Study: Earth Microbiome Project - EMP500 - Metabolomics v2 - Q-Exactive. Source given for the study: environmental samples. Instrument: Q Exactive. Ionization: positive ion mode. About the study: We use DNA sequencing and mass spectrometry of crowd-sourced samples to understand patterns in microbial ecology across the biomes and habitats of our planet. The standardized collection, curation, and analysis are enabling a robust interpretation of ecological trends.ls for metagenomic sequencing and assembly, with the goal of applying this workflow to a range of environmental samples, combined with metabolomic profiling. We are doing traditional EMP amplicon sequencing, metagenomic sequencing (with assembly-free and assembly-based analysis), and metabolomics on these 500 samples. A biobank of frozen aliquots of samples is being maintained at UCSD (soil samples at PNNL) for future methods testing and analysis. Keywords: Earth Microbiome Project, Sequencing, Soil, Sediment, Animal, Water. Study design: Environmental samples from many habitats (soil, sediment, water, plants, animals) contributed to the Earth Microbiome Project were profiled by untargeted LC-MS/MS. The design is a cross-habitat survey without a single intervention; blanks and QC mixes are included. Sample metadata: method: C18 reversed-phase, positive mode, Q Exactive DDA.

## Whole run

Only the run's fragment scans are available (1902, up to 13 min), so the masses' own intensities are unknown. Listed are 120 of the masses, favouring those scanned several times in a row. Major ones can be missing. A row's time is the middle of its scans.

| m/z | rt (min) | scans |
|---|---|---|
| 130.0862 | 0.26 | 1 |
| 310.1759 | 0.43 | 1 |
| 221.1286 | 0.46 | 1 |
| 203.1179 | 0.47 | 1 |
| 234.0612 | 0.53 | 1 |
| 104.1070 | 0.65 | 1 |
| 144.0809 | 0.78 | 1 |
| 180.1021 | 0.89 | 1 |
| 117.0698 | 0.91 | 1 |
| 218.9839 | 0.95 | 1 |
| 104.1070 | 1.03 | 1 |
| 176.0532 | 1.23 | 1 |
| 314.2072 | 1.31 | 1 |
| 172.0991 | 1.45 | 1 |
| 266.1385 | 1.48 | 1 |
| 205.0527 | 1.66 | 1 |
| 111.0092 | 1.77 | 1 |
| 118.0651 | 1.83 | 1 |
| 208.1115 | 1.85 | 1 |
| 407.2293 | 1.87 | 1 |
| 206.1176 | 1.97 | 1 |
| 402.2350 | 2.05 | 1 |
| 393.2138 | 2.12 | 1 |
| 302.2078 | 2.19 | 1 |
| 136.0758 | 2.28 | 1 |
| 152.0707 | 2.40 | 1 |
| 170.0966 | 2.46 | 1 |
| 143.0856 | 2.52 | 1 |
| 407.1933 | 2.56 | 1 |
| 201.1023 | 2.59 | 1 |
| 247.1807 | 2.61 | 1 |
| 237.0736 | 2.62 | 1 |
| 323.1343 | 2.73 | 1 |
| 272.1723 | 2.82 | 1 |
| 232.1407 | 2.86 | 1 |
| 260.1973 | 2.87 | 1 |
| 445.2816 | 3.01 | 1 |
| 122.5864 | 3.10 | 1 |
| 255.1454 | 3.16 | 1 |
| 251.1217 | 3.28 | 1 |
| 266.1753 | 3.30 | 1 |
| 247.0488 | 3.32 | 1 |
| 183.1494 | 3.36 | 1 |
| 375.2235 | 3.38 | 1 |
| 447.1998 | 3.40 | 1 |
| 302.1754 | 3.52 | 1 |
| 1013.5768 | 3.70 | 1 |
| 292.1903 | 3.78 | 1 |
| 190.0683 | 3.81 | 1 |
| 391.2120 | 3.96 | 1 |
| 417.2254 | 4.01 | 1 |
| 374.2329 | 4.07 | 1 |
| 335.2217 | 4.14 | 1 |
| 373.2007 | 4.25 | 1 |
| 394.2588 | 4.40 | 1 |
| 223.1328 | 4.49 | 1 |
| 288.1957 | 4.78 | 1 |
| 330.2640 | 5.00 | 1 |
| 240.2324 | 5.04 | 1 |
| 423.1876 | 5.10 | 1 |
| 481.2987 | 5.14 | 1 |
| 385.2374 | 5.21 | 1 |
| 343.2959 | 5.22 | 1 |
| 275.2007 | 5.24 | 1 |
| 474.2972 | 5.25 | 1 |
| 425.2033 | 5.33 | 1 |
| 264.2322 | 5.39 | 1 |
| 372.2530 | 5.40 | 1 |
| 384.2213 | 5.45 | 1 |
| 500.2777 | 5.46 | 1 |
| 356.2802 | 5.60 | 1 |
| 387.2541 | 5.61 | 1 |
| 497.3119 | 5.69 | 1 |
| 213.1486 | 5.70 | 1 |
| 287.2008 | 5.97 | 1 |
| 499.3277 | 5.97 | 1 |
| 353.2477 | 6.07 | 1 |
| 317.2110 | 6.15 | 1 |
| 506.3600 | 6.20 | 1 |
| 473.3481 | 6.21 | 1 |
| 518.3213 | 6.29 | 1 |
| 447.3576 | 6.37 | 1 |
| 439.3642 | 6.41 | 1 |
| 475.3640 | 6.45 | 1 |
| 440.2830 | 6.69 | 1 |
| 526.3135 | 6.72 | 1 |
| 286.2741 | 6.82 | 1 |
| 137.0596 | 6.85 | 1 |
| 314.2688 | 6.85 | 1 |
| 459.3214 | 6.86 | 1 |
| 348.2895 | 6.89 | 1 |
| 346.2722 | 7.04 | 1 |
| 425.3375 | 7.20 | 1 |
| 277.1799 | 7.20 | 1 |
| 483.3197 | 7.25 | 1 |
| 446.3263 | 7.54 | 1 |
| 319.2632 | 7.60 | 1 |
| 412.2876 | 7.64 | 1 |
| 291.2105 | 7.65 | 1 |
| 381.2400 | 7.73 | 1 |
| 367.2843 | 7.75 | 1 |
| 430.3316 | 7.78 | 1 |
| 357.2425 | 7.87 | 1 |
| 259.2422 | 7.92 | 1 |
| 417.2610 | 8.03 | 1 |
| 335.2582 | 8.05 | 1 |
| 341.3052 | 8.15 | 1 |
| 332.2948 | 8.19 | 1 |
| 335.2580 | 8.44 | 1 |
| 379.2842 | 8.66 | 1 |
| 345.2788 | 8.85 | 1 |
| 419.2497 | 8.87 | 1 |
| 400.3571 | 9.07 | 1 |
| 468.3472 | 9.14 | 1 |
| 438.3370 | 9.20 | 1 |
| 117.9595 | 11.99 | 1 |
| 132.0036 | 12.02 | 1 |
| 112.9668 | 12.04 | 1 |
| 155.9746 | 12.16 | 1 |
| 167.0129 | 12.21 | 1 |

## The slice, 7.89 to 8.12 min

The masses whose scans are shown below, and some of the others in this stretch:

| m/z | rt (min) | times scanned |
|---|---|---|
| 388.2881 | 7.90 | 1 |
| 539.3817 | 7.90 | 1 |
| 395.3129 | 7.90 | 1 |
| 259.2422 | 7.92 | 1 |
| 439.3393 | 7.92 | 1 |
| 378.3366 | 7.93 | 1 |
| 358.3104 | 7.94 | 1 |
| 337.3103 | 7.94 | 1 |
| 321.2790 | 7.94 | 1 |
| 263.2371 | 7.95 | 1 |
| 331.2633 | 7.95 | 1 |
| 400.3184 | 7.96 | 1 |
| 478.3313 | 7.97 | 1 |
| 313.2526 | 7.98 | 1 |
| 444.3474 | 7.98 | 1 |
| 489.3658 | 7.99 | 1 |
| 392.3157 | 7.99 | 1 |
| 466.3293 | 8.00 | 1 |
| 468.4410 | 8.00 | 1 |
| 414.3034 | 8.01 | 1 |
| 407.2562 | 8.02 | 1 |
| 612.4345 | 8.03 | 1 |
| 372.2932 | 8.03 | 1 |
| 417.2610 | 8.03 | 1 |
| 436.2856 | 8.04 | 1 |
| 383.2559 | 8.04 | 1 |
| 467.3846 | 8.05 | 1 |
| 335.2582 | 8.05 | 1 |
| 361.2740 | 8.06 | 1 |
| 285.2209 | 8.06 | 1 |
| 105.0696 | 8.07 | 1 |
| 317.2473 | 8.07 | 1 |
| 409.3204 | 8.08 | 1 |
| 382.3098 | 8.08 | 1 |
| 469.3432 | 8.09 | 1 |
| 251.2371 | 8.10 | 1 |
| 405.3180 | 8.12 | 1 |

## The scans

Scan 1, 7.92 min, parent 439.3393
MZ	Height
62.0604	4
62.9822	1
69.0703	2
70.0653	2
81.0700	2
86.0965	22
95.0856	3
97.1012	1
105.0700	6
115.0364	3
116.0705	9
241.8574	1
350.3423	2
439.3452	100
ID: Small ions: 116.0705 C5H10NO2+, 105.0700 C8H9+, 97.1012 C7H13+, 95.0856 C7H11+, 86.0965 C5H12N+, 81.0700 C6H9+, 70.0653 C4H8N+, 69.0703 C5H9+, 62.0604 C2H8NO+.

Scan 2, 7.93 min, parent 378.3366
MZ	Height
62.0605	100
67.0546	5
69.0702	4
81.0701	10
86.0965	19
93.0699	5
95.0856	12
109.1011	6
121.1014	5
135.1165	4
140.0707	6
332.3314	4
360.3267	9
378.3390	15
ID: Lipid: NAE 22:3 (C24H43NO2, [M+H]+). Double-bond position and branching are not determined.
Annotated peaks:
- 378.3390 C24H44NO2+ (precursor)
- 360.3267 C24H42NO+
- 332.3314 C23H42N+
- 140.0707 C7H10NO2+
- 135.1165 C10H15+
- 121.1014 C9H13+
- 109.1011 C8H13+
- 95.0856 C7H11+
- 93.0699 C7H9+
- 81.0701 C6H9+
- 69.0702 C5H9+
- 67.0546 C5H7+
- 62.0605 C2H8NO+

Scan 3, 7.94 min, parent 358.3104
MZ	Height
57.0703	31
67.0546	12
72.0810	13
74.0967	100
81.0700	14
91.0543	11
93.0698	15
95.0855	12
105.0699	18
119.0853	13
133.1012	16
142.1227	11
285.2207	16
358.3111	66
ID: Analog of *NCCCCC with * = one 20:5 acyl chain; mass difference -14.0157, -CH2. Ion C24H40NO+, neutral C24H39NO. Reads as one CH2 fewer (demethylated form or lower homolog). Treat the relationship as a lead only.
Annotated peaks:
- 358.3111 C24H40NO+ (precursor)
- 142.1227 C8H16NO+
- 133.1012 C10H13+
- 119.0853 C9H11+
- 105.0699 C8H9+
- 95.0855 C7H11+
- 93.0698 C7H9+
- 91.0543 C7H7+
- 81.0700 C6H9+
- 74.0967 C4H12N+
- 72.0810 C4H10N+
- 67.0546 C5H7+
- 57.0703 C4H9+

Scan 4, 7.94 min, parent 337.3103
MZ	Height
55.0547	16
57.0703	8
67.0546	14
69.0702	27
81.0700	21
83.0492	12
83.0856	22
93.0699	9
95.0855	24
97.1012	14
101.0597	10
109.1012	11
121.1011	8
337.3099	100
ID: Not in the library, but it fragments like FA 22:1 offset by -2.0157 = -H2. That gives C22H40O2 ([M+H]+). Reads as two fewer hydrogens (one more ring or double bond).
Annotated peaks:
- 337.3099 C22H41O2+ (precursor)
- 121.1011 C9H13+
- 109.1012 C8H13+
- 97.1012 C7H13+
- 95.0855 C7H11+
- 93.0699 C7H9+
- 83.0856 C6H11+
- 83.0492 C5H7O+
- 81.0700 C6H9+
- 69.0702 C5H9+
- 67.0546 C5H7+
- 57.0703 C4H9+
- 55.0547 C4H7+

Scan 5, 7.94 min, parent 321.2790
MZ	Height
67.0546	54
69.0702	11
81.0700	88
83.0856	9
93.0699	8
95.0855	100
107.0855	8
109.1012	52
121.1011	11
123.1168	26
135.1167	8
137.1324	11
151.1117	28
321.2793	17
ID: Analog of FA 18:3 methyl ester; mass difference +28.0313, +C2H4. Ion C21H37O2+, neutral C21H36O2. Reads as C2H4 more (chain two carbons longer, or two methyls). The formula is firmer than the structure.
Annotated peaks:
- 321.2793 C21H37O2+ (precursor)
- 151.1117 C10H15O+
- 137.1324 C10H17+
- 135.1167 C10H15+
- 123.1168 C9H15+
- 121.1011 C9H13+
- 109.1012 C8H13+
- 107.0855 C8H11+
- 95.0855 C7H11+
- 93.0699 C7H9+
- 83.0856 C6H11+
- 81.0700 C6H9+
- 69.0702 C5H9+
- 67.0546 C5H7+

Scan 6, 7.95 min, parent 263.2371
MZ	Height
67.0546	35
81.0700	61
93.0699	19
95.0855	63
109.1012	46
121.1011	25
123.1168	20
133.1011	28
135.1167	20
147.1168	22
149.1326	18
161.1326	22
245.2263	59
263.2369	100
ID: Composition C18H31O+; not identified further. Likely class: Fatty Acyls.
Annotated peaks:
- 263.2369 C18H31O+ (precursor)
- 245.2263 C18H29+
- 161.1326 C12H17+
- 149.1326 C11H17+
- 147.1168 C11H15+
- 135.1167 C10H15+
- 133.1011 C10H13+
- 123.1168 C9H15+
- 121.1011 C9H13+
- 109.1012 C8H13+
- 95.0855 C7H11+
- 93.0699 C7H9+
- 81.0700 C6H9+
- 67.0546 C5H7+

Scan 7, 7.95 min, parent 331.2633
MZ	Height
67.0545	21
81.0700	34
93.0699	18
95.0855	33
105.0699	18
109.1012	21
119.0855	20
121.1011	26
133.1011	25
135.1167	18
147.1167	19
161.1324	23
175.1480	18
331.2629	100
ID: Tentatively the lipid FA 22:4;O (C22H36O3, [M+H-H2O]+).
Annotated peaks:
- 331.2629 C22H35O2+ (precursor)
- 175.1480 C13H19+
- 161.1324 C12H17+
- 147.1167 C11H15+
- 135.1167 C10H15+
- 133.1011 C10H13+
- 121.1011 C9H13+
- 119.0855 C9H11+
- 109.1012 C8H13+
- 105.0699 C8H9+
- 95.0855 C7H11+
- 93.0699 C7H9+
- 81.0700 C6H9+
- 67.0545 C5H7+

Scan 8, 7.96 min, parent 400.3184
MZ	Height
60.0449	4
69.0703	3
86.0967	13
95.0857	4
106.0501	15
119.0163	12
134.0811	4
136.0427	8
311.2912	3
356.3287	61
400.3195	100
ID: Elutes with scan 2, and the two masses fit one molecule, C24H43NO2, as [M+H]+ there and [M+Na]+ here. Tentatively the lipid NAE 22:3 (C24H43NO2, [M+Na]+). This ion alone may not settle the call.
Annotated peaks:
- 400.3195 C24H43NNaO2+ (precursor)
- 356.3287 C23H43NNa+
- 95.0857 C7H11+
- 86.0967 C5H12N+
- 69.0703 C5H9+
- 60.0449 C2H6NO+

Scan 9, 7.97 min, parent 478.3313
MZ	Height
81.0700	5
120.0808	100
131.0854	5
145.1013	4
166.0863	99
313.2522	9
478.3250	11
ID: [M+H]+ of FA 22:5 amide of phenylalanine, C31H43NO3; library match, given at the level the spectrum supports. Belongs to N-acyl amide.
Annotated peaks:
- 313.2522 C22H33O+
- 166.0863 C9H12NO2+
- 145.1013 C11H13+
- 131.0854 C10H11+
- 120.0808 C8H10N+
- 81.0700 C6H9+

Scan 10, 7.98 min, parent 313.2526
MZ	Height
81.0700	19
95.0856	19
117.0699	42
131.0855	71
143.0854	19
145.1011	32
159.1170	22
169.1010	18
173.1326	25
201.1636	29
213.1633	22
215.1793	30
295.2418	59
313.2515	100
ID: Appears at about the same time as scan 7, and together they fit one molecule, C22H36O3, as [M+H-H2O]+ there and [M+H-2H2O]+ here. So this ion is probably C22H33O+.
Annotated peaks:
- 313.2515 C22H33O+ (precursor)
- 295.2418 C22H31+
- 215.1793 C16H23+
- 213.1633 C16H21+
- 201.1636 C15H21+
- 173.1326 C13H17+
- 169.1010 C13H13+
- 159.1170 C12H15+
- 145.1011 C11H13+
- 143.0854 C11H11+
- 131.0855 C10H11+
- 117.0699 C9H9+
- 95.0856 C7H11+
- 81.0700 C6H9+

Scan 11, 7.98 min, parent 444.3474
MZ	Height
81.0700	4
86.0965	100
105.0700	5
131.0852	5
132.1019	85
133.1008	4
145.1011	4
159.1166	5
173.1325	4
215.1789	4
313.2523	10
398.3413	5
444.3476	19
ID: Lipid FA 22:5 amide of leucine (C28H45NO3, [M+H]+), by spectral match. (N-acyl amide).
Annotated peaks:
- 444.3476 C28H46NO3+ (precursor)
- 313.2523 C22H33O+
- 215.1789 C16H23+
- 173.1325 C13H17+
- 159.1166 C12H15+
- 145.1011 C11H13+
- 133.1008 C10H13+
- 132.1019 C6H14NO2+
- 131.0852 C10H11+
- 105.0700 C8H9+
- 86.0965 C5H12N+
- 81.0700 C6H9+

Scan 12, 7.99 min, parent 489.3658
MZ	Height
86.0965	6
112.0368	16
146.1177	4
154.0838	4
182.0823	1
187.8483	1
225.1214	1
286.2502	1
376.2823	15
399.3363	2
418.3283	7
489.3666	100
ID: Tentative composition C27H50N2NaO4+. Likely class: Carboxylic acids and derivatives. This ion alone may not settle the call.
Annotated peaks:
- 489.3666 C27H50N2NaO4+ (precursor)
- 418.3283 C24H45NNaO3+
- 399.3363 C26H43N2O+
- 376.2823 C21H39NNaO3+
- 286.2502 C18H33NNa+
- 225.1214 C9H18N2NaO3+
- 154.0838 C6H13NNaO2+
- 146.1177 C7H16NO2+
- 112.0368 C3H7NNaO2+
- 86.0965 C5H12N+

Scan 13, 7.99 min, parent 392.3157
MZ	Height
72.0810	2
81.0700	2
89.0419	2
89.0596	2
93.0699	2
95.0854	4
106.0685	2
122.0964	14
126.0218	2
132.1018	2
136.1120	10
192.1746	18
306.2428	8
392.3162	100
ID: Composition C24H42NO3+; not identified further.
Annotated peaks:
- 392.3162 C24H42NO3+ (precursor)
- 306.2428 C19H32NO2+
- 192.1746 C13H22N+
- 136.1120 C9H14N+
- 132.1018 C6H14NO2+
- 122.0964 C8H12N+
- 95.0854 C7H11+
- 93.0699 C7H9+
- 81.0700 C6H9+
- 72.0810 C4H10N+

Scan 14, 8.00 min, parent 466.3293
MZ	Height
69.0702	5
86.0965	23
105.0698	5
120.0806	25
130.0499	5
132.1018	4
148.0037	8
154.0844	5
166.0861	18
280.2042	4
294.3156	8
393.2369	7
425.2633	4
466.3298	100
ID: Appears at about the same time as scan 11, and the two masses fit one molecule, C28H45NO3, as [M+H]+ there and [M+Na]+ here. The ion is then C28H45NNaO3+.
Annotated peaks:
- 466.3298 C28H45NNaO3+ (precursor)
- 294.3156 C20H40N+
- 280.2042 C18H27NNa+
- 166.0861 C9H12NO2+
- 154.0844 C6H13NNaO2+
- 132.1018 C6H14NO2+
- 130.0499 C5H8NO3+
- 120.0806 C8H10N+
- 105.0698 C8H9+
- 86.0965 C5H12N+
- 69.0702 C5H9+

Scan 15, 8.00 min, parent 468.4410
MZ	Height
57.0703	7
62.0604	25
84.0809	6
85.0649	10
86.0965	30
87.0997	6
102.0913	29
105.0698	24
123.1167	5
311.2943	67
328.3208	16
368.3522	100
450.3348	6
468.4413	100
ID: Tentatively CCCCCCCCCCCCCCCCCC(=O)OCCN1C(C)(C)CC(O)CC1(C)C or a related isomer (C29H57NO3, [M+H]+). Likely class: Fatty Acyls.
Annotated peaks:
- 468.4413 C29H58NO3+ (precursor)
- 368.3522 C23H46NO2+
- 328.3208 C20H42NO2+
- 311.2943 C20H39O2+
- 123.1167 C9H15+
- 105.0698 C8H9+
- 102.0913 C5H12NO+
- 86.0965 C5H12N+
- 85.0649 C5H9O+
- 84.0809 C5H10N+
- 62.0604 C2H8NO+
- 57.0703 C4H9+

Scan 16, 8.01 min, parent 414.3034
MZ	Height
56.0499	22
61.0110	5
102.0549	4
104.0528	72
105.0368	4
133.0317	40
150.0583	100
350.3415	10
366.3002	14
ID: Probably FA 18:1 amide of methionine, C23H43NO3S, as [M+H]+.
Annotated peaks:
- 366.3002 C22H40NO3+
- 350.3415 C23H44NO+
- 150.0583 C5H12NO2S+
- 133.0317 C5H9O2S+
- 105.0368 C4H9OS+
- 104.0528 C4H10NS+
- 102.0549 C4H8NO2+
- 61.0110 C2H5S+
- 56.0499 C3H6N+

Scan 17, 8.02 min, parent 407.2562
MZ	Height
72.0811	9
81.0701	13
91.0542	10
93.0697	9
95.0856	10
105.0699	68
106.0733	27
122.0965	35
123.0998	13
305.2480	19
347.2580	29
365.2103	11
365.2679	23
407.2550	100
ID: Tentative composition C25H36NaO3+. This ion alone may not settle the call.
Annotated peaks:
- 407.2550 C25H36NaO3+ (precursor)
- 347.2580 C22H35O3+
- 305.2480 C20H33O2+
- 105.0699 C8H9+
- 95.0856 C7H11+
- 93.0697 C7H9+
- 91.0542 C7H7+
- 81.0701 C6H9+

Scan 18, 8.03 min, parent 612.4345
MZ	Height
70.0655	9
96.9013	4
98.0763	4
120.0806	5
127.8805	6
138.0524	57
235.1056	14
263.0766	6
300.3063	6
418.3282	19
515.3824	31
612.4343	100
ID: Small ions: 120.0806 C8H10N+, 70.0655 C4H8N+.

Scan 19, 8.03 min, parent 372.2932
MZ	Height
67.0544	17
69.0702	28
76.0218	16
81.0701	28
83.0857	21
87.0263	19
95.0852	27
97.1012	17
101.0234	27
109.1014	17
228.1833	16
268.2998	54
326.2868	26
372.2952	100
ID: Ion C21H42NO2S+, likely [M+H]+ of C21H41NO2S; structure open. Likely class: Carboxylic acids and derivatives. A better scan would help confirm this.
Annotated peaks:
- 372.2952 C21H42NO2S+ (precursor)
- 326.2868 C20H40NS+
- 268.2998 C18H38N+
- 109.1014 C8H13+
- 97.1012 C7H13+
- 95.0852 C7H11+
- 87.0263 C4H7S+
- 83.0857 C6H11+
- 81.0701 C6H9+
- 76.0218 C2H6NS+
- 69.0702 C5H9+
- 67.0544 C5H7+
Ranked candidates for C21H41NO2S [M+H]+:
- 16% CCCCCCCCCCCCCCCCCC1NC(C(=O)O)CS1 (in silico)
- 84% not listed

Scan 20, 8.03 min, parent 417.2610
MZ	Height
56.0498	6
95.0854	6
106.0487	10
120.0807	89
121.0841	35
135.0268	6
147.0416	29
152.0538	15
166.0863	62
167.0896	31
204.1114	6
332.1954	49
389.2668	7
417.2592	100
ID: Small ions: 166.0863 C9H12NO2+, 120.0807 C8H10N+, 95.0854 C7H11+, 56.0498 C3H6N+.

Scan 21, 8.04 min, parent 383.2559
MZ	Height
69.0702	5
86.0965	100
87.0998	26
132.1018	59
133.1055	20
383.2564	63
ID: Small ions: 132.1018 C6H14NO2+, 86.0965 C5H12N+.

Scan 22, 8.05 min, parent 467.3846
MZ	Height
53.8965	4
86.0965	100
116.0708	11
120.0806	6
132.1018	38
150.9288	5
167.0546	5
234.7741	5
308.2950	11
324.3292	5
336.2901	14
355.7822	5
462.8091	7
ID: Composition C27H51N2O4+; not identified further. Likely class: Carboxylic acids and derivatives.
Annotated peaks:
- 336.2901 C21H38NO2+
- 308.2950 C20H38NO+
- 132.1018 C6H14NO2+
- 120.0806 C8H10N+
- 116.0708 C5H10NO2+
- 86.0965 C5H12N+

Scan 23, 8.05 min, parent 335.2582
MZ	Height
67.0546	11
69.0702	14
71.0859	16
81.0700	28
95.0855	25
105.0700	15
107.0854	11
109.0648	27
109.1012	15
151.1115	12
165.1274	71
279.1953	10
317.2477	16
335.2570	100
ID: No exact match. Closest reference: FA 18:4 ethyl ester ([M+H]+ 305.2475), shifted by +30.0106 (+CH2O). That gives C21H34O3 ([M+H]+). The formula is firmer than the structure.
Annotated peaks:
- 335.2570 C21H35O3+ (precursor)
- 165.1274 C11H17O+
- 151.1115 C10H15O+
- 109.1012 C8H13+
- 109.0648 C7H9O+
- 107.0854 C8H11+
- 105.0700 C8H9+
- 95.0855 C7H11+
- 81.0700 C6H9+
- 69.0702 C5H9+
- 67.0546 C5H7+

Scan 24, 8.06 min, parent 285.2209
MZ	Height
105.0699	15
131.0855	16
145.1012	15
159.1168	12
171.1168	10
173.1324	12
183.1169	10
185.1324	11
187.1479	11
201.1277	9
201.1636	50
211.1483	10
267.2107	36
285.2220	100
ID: Tentatively the lipid FA 20:5 (C20H30O2, [M+H-H2O]+).
Annotated peaks:
- 285.2220 C20H29O+ (precursor)
- 267.2107 C20H27+
- 211.1483 C16H19+
- 201.1636 C15H21+
- 201.1277 C14H17O+
- 187.1479 C14H19+
- 185.1324 C14H17+
- 183.1169 C14H15+
- 173.1324 C13H17+
- 171.1168 C13H15+
- 159.1168 C12H15+
- 145.1012 C11H13+
- 131.0855 C10H11+
- 105.0699 C8H9+

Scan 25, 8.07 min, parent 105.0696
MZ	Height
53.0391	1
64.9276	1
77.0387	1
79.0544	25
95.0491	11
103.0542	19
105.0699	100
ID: Composition C8H9+; not identified further.

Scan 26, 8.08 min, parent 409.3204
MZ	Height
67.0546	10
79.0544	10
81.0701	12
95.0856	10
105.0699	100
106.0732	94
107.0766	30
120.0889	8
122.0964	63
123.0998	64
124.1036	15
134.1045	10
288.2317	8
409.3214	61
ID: Small ions: 122.0964 C8H12N+, 105.0699 C8H9+, 95.0856 C7H11+, 81.0701 C6H9+, 79.0544 C6H7+, 67.0546 C5H7+.

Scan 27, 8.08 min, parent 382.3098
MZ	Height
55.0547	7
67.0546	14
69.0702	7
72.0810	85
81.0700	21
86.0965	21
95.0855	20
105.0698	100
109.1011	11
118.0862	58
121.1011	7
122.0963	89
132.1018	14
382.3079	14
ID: Composition C26H40NO+; not identified further.
Annotated peaks:
- 382.3079 C26H40NO+ (precursor)
- 122.0963 C8H12N+
- 121.1011 C9H13+
- 109.1011 C8H13+
- 105.0698 C8H9+
- 95.0855 C7H11+
- 86.0965 C5H12N+
- 81.0700 C6H9+
- 72.0810 C4H10N+
- 69.0702 C5H9+
- 67.0546 C5H7+
- 55.0547 C4H7+

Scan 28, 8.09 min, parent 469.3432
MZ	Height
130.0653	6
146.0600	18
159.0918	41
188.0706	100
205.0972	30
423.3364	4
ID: Ion C29H45N2O3+, likely [M+H]+ of C29H44N2O3; structure open. Likely class: Carboxylic acids and derivatives.
Annotated peaks:
- 423.3364 C28H43N2O+
- 205.0972 C11H13N2O2+
- 188.0706 C11H10NO2+
- 159.0918 C10H11N2+
- 146.0600 C9H8NO+
- 130.0653 C9H8N+

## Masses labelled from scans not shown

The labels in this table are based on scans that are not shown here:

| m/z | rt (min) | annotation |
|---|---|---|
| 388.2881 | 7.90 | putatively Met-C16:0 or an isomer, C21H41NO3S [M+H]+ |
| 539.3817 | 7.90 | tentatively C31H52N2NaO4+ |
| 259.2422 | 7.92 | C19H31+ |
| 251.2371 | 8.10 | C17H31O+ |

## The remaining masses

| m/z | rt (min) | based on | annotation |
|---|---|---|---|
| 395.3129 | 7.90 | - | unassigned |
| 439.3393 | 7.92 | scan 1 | unassigned |
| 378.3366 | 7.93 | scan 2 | NAE 22:3, C24H43NO2 [M+H]+ |
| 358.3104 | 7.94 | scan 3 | C24H40NO+ |
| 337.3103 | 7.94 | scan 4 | probably C22H40O2 [M+H]+ |
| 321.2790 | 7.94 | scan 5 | C21H37O2+ |
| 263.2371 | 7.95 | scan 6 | C18H31O+ |
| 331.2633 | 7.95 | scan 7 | tentatively FA 22:4;O, C22H36O3 [M+H-H2O]+ |
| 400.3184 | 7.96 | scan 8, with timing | probably [M+Na]+ of the molecule that gives 378.3366 (NAE 22:3) |
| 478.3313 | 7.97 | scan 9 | putatively FA 22:5 amide of phenylalanine, C31H43NO3 [M+H]+ |
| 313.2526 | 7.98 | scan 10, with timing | probably [M+H-2H2O]+ of the molecule that gives 331.2633 (tentatively FA 22:4;O) |
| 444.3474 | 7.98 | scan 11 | putatively FA 22:5 amide of leucine, C28H45NO3 [M+H]+ |
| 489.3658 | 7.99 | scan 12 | tentatively C27H50N2NaO4+ |
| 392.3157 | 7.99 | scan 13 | C24H42NO3+ |
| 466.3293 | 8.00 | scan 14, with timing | probably [M+Na]+ of the molecule that gives 444.3474 (putatively FA 22:5 amide of leucine) |
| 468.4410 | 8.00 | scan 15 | tentatively CCCCCCCCCCCCCCCCCC(=O)OCCN1C(C)(C)CC(O)CC1(C)C or an isomer, C29H57NO3 [M+H]+, usually a lab contaminant |
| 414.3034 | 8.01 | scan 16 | likely FA 18:1 amide of methionine, C23H43NO3S [M+H]+ |
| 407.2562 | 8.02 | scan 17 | tentatively C25H36NaO3+ |
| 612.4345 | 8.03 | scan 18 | unassigned |
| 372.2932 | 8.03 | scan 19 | probably C21H41NO2S [M+H]+ |
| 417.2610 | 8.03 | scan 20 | unassigned |
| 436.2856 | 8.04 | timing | probably [M+Na]+ of the molecule that gives 414.3034 (likely FA 18:1 amide of methionine) |
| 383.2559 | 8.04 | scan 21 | unassigned |
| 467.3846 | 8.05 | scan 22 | C27H51N2O4+ |
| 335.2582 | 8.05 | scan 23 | probably C21H34O3 [M+H]+ |
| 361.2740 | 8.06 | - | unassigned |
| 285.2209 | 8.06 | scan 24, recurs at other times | tentatively FA 20:5, C20H30O2 [M+H-H2O]+ (perhaps background, or a peak's tail) |
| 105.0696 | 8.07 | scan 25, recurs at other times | probably C8H9+ (perhaps background, or a peak's tail) |
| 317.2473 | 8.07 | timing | probably [M+H-H2O]+ of the molecule that gives 335.2582 (C21H34O3) |
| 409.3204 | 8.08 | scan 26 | unassigned |
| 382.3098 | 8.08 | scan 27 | C26H40NO+ |
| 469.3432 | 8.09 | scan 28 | probably C29H44N2O3 [M+H]+ |
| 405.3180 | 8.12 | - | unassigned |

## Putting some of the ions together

- At 7.93 min, 2 masses probably come from one molecule, NAE 22:3 (C24H43NO2): 378.3366 [M+H]+ and 400.3184 [M+Na]+.
- At 7.95 min, 2 masses probably come from one molecule, tentatively FA 22:4;O (C22H36O3): 331.2633 [M+H-H2O]+ and 313.2526 [M+H-2H2O]+.
- At 7.98 min, 2 masses probably come from one molecule, putatively FA 22:5 amide of leucine (C28H45NO3): 444.3474 [M+H]+ and 466.3293 [M+Na]+.
- At 8.01 min, 2 masses probably come from one molecule, likely FA 18:1 amide of methionine (C23H43NO3S): 414.3034 [M+H]+ and 436.2856 [M+Na]+.
- At 8.05 min, 2 masses probably come from one molecule, C21H34O3: 335.2582 [M+H]+ and 317.2473 [M+H-H2O]+.